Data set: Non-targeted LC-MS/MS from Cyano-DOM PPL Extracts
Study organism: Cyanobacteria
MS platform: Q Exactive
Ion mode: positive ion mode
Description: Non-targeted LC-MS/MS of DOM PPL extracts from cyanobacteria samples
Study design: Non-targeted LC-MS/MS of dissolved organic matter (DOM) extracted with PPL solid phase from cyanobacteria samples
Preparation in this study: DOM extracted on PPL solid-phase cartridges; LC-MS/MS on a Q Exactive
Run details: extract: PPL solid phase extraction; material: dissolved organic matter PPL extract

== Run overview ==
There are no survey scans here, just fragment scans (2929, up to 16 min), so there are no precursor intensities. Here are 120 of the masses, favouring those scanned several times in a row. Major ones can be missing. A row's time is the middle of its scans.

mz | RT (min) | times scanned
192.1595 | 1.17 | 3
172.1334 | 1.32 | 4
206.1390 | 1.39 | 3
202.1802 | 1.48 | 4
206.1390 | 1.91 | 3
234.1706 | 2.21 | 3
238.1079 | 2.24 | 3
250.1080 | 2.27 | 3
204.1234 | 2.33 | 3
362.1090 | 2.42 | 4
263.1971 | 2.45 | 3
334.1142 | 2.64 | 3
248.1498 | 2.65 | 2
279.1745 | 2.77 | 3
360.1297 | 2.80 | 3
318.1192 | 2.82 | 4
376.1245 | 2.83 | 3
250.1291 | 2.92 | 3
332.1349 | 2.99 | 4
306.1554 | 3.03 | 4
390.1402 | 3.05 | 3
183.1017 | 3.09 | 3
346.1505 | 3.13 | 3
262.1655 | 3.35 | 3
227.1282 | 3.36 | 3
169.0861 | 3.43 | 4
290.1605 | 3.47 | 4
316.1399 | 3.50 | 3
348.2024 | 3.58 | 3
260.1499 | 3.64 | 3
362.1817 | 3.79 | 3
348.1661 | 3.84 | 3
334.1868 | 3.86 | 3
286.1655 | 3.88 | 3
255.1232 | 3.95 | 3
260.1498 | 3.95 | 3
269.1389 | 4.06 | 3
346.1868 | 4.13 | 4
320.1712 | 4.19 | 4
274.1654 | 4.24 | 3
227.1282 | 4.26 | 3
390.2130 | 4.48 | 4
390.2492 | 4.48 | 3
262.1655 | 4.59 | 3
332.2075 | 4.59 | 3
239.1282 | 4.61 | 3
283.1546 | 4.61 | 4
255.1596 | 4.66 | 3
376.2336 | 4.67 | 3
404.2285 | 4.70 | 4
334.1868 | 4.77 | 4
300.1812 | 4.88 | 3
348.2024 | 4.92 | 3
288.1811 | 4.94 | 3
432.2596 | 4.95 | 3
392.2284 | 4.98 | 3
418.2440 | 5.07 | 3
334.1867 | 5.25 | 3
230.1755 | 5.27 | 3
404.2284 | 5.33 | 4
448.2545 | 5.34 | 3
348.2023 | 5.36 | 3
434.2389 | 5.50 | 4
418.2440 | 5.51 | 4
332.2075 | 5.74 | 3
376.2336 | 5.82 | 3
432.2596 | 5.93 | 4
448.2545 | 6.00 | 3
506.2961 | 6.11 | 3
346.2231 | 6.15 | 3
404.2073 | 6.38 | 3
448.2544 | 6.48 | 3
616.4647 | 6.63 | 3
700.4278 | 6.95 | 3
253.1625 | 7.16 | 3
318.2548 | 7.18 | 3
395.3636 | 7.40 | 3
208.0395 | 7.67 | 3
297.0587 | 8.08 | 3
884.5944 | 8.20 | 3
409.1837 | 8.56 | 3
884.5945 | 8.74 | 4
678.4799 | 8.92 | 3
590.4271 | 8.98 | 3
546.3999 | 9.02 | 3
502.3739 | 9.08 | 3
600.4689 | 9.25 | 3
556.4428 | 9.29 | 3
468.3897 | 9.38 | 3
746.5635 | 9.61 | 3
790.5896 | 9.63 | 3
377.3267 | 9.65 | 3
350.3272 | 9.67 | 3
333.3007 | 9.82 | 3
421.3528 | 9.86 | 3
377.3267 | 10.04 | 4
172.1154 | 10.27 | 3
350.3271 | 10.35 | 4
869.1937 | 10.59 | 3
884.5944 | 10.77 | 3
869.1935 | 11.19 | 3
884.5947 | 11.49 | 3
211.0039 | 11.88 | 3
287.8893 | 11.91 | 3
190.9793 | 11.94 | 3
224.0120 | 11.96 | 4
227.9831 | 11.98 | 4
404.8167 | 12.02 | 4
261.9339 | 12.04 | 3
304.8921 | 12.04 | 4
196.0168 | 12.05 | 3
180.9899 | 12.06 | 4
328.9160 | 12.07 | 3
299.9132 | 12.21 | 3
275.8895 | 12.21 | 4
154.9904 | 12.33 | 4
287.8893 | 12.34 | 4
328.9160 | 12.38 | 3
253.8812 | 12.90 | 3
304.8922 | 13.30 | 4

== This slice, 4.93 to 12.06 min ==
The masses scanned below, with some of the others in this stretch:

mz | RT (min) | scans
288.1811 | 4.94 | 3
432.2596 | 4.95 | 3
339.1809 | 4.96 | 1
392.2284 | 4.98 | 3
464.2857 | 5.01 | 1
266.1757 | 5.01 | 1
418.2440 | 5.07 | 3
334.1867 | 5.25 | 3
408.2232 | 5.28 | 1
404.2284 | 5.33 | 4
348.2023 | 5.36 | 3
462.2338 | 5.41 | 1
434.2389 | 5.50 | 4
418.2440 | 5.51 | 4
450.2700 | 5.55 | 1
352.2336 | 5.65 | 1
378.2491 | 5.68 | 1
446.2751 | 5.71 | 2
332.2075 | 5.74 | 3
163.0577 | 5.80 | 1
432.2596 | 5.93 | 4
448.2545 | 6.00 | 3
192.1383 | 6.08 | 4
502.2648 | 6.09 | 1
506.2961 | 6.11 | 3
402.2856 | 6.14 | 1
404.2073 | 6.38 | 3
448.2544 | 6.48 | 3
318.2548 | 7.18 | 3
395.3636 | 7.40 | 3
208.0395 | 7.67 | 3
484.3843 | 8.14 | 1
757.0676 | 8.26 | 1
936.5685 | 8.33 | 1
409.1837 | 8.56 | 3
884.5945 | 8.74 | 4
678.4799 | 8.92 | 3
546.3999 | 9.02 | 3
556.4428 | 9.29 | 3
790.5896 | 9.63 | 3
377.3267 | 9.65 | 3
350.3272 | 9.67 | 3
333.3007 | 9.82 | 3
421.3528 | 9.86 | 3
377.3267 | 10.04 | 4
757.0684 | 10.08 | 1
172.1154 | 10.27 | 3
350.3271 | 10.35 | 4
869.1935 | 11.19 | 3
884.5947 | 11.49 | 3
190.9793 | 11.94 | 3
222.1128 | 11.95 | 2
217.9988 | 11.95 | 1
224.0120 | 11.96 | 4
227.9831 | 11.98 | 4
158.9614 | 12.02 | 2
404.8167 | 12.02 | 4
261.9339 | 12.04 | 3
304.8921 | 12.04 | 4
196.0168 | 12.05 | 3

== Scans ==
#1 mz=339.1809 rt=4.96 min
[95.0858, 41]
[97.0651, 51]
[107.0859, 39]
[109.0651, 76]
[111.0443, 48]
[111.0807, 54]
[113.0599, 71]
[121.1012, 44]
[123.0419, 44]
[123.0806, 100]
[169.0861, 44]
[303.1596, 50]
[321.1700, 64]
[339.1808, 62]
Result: The ion is C18H27O6+.
Peaks:
  339.1808 C18H27O6+ precursor
  321.1700 C18H25O5+ (loss of H2O)
  303.1596 C18H23O4+ (loss of 2 H2O)
  169.0861 C9H13O3+ (loss of C9H14O3)
  123.0806 C8H11O+
  121.1012 C9H13+
  113.0599 C6H9O2+
  111.0807 C7H11O+
  111.0443 C6H7O2+
  109.0651 C7H9O+
  107.0859 C8H11+
  97.0651 C6H9O+
  95.0858 C7H11+

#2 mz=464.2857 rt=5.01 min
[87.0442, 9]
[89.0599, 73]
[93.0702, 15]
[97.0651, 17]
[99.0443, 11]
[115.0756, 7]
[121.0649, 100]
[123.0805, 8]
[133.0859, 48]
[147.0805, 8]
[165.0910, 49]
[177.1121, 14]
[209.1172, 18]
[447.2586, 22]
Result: The ion is C22H42NO9+.
Peaks:
  447.2586 C22H39O9+ (loss of NH3)
  209.1172 C12H17O3+
  177.1121 C8H17O4+
  165.0910 C10H13O2+
  147.0805 C10H11O+
  133.0859 C6H13O3+
  123.0805 C8H11O+
  121.0649 C8H9O+
  115.0756 C6H11O2+
  99.0443 C5H7O2+
  97.0651 C6H9O+
  93.0702 C7H9+
  89.0599 C4H9O2+
  87.0442 C4H7O2+

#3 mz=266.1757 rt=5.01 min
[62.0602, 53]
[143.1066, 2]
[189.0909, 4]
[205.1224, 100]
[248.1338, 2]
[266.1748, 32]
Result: The ion is C15H24NO3+.
Peaks:
  266.1748 C15H24NO3+ precursor
  205.1224 C13H17O2+ (loss of C2H7NO)
  62.0602 C2H8NO+

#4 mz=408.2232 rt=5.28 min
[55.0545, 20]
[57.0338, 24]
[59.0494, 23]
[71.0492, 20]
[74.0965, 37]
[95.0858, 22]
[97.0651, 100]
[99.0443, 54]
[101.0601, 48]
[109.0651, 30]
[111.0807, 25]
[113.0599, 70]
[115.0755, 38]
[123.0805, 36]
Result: The ion is C18H34NO9+.
Peaks:
  123.0805 C8H11O+
  115.0755 C6H11O2+
  113.0599 C6H9O2+
  111.0807 C7H11O+
  109.0651 C7H9O+
  101.0601 C5H9O2+
  99.0443 C5H7O2+
  97.0651 C6H9O+
  95.0858 C7H11+
  71.0492 C4H7O+
  59.0494 C3H7O+
  57.0338 C3H5O+
  55.0545 C4H7+

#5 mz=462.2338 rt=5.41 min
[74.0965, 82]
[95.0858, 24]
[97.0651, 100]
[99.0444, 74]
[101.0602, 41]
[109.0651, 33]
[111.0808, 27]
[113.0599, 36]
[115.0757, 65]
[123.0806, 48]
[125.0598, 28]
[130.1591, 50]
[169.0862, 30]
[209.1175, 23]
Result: The ion is C21H36NO10+.
Peaks:
  209.1175 C12H17O3+
  169.0862 C9H13O3+
  125.0598 C7H9O2+
  123.0806 C8H11O+
  115.0757 C6H11O2+
  113.0599 C6H9O2+
  111.0808 C7H11O+
  109.0651 C7H9O+
  101.0602 C5H9O2+
  99.0444 C5H7O2+
  97.0651 C6H9O+
  95.0858 C7H11+

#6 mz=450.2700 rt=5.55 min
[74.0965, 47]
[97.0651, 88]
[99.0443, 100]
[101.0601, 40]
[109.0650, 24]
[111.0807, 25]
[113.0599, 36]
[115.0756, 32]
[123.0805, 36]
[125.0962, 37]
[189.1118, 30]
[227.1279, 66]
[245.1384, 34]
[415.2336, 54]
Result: The ion is C21H40NO9+.
Peaks:
  415.2336 C21H35O8+ (loss of H2O + NH3)
  245.1384 C12H21O5+
  227.1279 C12H19O4+
  189.1118 C9H17O4+
  125.0962 C8H13O+
  123.0805 C8H11O+
  115.0756 C6H11O2+
  113.0599 C6H9O2+
  111.0807 C7H11O+
  109.0650 C7H9O+
  101.0601 C5H9O2+
  99.0443 C5H7O2+
  97.0651 C6H9O+

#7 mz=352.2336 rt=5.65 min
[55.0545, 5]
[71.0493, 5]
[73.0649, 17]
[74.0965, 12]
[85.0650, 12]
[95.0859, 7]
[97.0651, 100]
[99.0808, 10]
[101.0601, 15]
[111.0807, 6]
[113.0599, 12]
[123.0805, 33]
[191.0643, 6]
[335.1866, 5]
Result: Ion C16H34NO7+, likely [M+NH4]+ of C16H30O7; structure open. Likely class: Organooxygen compounds.
Peaks:
  123.0805 C8H11O+
  113.0599 C6H9O2+
  111.0807 C7H11O+
  101.0601 C5H9O2+
  99.0808 C6H11O+
  97.0651 C6H9O+
  95.0859 C7H11+
  85.0650 C5H9O+
  73.0649 C4H9O+
  71.0493 C4H7O+
  55.0545 C4H7+

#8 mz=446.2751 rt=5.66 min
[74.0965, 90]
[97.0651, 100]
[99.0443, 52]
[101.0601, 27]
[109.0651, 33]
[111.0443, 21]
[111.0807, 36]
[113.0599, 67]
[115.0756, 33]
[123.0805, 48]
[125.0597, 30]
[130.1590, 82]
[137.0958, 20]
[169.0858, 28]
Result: The ion is C22H40NO8+.
Peaks:
  169.0858 C9H13O3+
  137.0958 C9H13O+
  125.0597 C7H9O2+
  123.0805 C8H11O+
  115.0756 C6H11O2+
  113.0599 C6H9O2+
  111.0807 C7H11O+
  111.0443 C6H7O2+
  109.0651 C7H9O+
  101.0601 C5H9O2+
  99.0443 C5H7O2+
  97.0651 C6H9O+

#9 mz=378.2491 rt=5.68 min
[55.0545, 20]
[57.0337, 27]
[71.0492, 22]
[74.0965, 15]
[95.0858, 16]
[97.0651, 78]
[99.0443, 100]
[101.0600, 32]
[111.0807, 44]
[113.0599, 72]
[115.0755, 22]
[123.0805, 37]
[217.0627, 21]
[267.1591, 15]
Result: Ion C18H36NO7+, likely [M+NH4]+ of C18H32O7; structure open.
Peaks:
  267.1591 C15H23O4+
  123.0805 C8H11O+
  115.0755 C6H11O2+
  113.0599 C6H9O2+
  111.0807 C7H11O+
  101.0600 C5H9O2+
  99.0443 C5H7O2+
  97.0651 C6H9O+
  95.0858 C7H11+
  71.0492 C4H7O+
  57.0337 C3H5O+
  55.0545 C4H7+

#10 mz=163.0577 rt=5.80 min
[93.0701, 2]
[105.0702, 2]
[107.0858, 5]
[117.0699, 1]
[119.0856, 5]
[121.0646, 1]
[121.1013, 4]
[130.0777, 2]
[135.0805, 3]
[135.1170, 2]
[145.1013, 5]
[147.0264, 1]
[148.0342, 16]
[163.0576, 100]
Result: The ion is C10H11S+. Possibly formed in the source.
Peaks:
  163.0576 C10H11S+ precursor
  148.0342 C9H8S+•
  147.0264 C9H7S+ (loss of CH4)
  130.0777 C10H10+•
  119.0856 C9H11+ (loss of CS)
  117.0699 C9H9+ (loss of CH2S)
  105.0702 C8H9+ (loss of C2H2S)
  93.0701 C7H9+ (loss of C3H2S)

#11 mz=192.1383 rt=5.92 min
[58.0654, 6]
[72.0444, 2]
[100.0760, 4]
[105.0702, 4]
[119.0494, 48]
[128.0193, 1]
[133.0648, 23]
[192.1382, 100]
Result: Tentative: DEET (C12H17NO, [M+H]+), CCN(CC)C(=O)c1cccc(C)c1, or a close isomer. Belongs to Benzenoids > Benzene and substituted derivatives.
Peaks:
  192.1382 C12H18NO+ precursor
  133.0648 C9H9O+ (loss of C3H9N)
  119.0494 C8H7O+ (loss of C4H11N)
  105.0702 C8H9+ (loss of C4H9NO)
  100.0760 C5H10NO+ (loss of C7H8)
  72.0444 C3H6NO+ (loss of C9H12)

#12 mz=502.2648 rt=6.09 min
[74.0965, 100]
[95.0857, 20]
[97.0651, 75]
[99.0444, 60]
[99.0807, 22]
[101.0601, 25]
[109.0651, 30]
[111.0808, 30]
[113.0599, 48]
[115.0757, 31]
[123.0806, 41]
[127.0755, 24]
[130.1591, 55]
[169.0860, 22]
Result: Ion formula probably C24H40NO10+.
Peaks:
  169.0860 C9H13O3+
  130.1591 C8H20N+
  127.0755 C7H11O2+
  123.0806 C8H11O+
  115.0757 C6H11O2+
  113.0599 C6H9O2+
  111.0808 C7H11O+
  109.0651 C7H9O+
  101.0601 C5H9O2+
  99.0807 C6H11O+
  99.0444 C5H7O2+
  97.0651 C6H9O+
  95.0857 C7H11+
  74.0965 C4H12N+

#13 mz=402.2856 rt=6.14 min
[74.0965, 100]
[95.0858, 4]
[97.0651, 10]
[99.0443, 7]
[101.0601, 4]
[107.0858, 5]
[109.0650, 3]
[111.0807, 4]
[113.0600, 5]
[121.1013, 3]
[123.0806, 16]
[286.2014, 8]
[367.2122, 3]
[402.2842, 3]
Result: The ion is C21H40NO6+.
Peaks:
  402.2842 C21H40NO6+ precursor
  286.2014 C15H28NO4+ (loss of C6H12O2)
  123.0806 C8H11O+
  113.0600 C6H9O2+
  107.0858 C8H11+
  99.0443 C5H7O2+
  97.0651 C6H9O+
  74.0965 C4H12N+

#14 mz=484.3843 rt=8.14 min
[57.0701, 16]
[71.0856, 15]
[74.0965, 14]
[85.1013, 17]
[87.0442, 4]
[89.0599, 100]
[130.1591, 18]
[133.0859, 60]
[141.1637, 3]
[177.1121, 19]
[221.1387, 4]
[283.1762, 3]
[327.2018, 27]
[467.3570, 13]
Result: [M+NH4]+ of C24H50O8; a weak lead is CCCCCCCCCCOCCOCCOCCOCCOCCOCCOCCO or something close to it. Likely class: Organooxygen compounds.
Peaks:
  467.3570 C24H51O8+ (loss of NH3)
  327.2018 C14H31O8+ (loss of C10H23N)
  177.1121 C8H17O4+
  133.0859 C6H13O3+
  89.0599 C4H9O2+
  85.1013 C6H13+
  71.0856 C5H11+
  57.0701 C4H9+

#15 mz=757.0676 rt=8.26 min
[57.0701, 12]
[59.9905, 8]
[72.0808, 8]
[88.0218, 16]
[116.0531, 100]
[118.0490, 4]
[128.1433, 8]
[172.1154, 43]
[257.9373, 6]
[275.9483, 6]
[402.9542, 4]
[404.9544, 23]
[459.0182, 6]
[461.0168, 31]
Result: Fragments with one fitting formula: 128.1433 C8H18N+, 72.0808 C4H10N+, 57.0701 C4H9+.

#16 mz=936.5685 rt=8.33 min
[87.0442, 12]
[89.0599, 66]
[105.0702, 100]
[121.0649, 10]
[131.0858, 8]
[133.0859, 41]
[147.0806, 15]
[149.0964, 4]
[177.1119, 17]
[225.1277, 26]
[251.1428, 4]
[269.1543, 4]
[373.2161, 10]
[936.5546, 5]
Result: Ion formula probably C50H82NO15+.
Peaks:
  373.2161 C26H29O2+
  251.1428 C18H19O+
  225.1277 C16H17O+
  177.1119 C8H17O4+
  149.0964 C10H13O+
  147.0806 C10H11O+
  133.0859 C6H13O3+
  131.0858 C10H11+
  121.0649 C8H9O+
  105.0702 C8H9+
  89.0599 C4H9O2+
  87.0442 C4H7O2+

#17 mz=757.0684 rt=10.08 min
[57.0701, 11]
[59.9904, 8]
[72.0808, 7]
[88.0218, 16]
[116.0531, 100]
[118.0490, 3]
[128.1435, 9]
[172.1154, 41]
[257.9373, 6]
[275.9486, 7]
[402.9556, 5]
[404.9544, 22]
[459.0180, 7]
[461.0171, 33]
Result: Fragments with one fitting formula: 128.1435 C8H18N+, 72.0808 C4H10N+, 57.0701 C4H9+.

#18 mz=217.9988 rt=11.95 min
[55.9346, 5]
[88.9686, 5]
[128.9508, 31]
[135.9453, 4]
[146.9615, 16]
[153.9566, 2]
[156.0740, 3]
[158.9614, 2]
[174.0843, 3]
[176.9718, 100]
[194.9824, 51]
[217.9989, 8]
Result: Likely inorganic or metal-containing ion.

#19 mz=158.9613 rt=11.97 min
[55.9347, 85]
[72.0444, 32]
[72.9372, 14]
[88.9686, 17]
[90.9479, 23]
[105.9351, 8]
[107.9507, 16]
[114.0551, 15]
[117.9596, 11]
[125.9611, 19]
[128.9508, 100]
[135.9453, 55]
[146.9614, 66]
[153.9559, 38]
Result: Likely salt cluster ion.

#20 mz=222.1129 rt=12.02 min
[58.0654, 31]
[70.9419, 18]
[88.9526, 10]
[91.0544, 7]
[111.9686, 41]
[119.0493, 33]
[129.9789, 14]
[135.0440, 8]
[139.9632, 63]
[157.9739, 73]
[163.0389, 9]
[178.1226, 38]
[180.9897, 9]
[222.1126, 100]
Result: The ion is C12H16NO3+. Much of the strong signal is not assigned to this ion.

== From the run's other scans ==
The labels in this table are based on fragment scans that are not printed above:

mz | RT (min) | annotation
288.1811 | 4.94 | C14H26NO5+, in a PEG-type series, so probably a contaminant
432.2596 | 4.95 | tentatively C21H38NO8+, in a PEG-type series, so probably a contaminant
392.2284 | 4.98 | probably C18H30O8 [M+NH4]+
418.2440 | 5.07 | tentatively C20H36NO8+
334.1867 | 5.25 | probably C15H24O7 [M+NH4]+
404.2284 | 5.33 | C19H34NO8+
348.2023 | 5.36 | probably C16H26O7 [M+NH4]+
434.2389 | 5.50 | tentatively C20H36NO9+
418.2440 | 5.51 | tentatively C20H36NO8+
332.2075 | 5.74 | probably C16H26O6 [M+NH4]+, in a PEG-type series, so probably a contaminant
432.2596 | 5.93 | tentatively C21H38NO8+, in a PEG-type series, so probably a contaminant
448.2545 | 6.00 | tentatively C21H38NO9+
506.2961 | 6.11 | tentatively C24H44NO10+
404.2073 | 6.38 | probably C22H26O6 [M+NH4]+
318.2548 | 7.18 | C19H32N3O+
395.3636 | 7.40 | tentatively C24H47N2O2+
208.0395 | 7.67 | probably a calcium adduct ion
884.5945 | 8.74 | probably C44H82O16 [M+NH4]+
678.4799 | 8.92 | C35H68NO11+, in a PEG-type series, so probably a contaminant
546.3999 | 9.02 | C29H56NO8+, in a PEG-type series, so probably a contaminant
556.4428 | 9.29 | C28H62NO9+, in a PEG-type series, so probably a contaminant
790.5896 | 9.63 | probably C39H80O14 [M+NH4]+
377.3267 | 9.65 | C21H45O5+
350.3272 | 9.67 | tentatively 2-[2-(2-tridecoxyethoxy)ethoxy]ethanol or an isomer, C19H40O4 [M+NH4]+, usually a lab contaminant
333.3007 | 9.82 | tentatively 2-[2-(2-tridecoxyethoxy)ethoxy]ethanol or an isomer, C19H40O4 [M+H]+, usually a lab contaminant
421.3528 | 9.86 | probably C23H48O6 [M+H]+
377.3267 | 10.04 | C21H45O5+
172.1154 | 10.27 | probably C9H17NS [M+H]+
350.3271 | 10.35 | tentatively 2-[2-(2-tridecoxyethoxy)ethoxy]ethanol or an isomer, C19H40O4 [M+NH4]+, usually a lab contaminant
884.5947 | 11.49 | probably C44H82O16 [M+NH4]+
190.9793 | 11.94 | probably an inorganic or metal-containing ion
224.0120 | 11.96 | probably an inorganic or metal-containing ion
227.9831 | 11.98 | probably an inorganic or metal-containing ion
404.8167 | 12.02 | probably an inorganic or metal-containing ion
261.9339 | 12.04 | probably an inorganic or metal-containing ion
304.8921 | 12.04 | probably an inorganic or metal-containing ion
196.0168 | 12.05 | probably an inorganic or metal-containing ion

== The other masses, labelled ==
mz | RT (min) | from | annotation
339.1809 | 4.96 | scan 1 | C18H27O6+
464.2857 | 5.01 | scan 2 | C22H42NO9+, in a PEG-type series, so probably a contaminant
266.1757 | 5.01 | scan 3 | C15H24NO3+
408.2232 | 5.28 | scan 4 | C18H34NO9+
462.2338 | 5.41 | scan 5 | C21H36NO10+
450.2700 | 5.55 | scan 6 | C21H40NO9+
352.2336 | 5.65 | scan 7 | probably C16H30O7 [M+NH4]+
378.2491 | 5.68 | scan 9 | probably C18H32O7 [M+NH4]+
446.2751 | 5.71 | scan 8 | C22H40NO8+
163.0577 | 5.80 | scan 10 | probably C10H11S+
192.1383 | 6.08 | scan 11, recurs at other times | tentatively DEET or an isomer, C12H17NO [M+H]+ (perhaps background, or a peak's tail)
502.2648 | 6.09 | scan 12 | tentatively C24H40NO10+
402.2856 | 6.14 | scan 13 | C21H40NO6+
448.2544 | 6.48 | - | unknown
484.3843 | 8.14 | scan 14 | tentatively CCCCCCCCCCOCCOCCOCCOCCOCCOCCOCCO or an isomer, C24H50O8 [M+NH4]+, usually a lab contaminant
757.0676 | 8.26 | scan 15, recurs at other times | unknown (perhaps background, or a peak's tail)
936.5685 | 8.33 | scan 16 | tentatively C50H82NO15+
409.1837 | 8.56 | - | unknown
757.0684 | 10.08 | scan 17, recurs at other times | unknown (perhaps background, or a peak's tail)
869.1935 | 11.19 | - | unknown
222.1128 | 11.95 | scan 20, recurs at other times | probably C12H16NO3+ (the spectrum may be mixed) (perhaps background, or a peak's tail)
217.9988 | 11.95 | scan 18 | probably an inorganic or metal-containing ion
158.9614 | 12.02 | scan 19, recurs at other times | probably a salt cluster ion (perhaps background, or a peak's tail)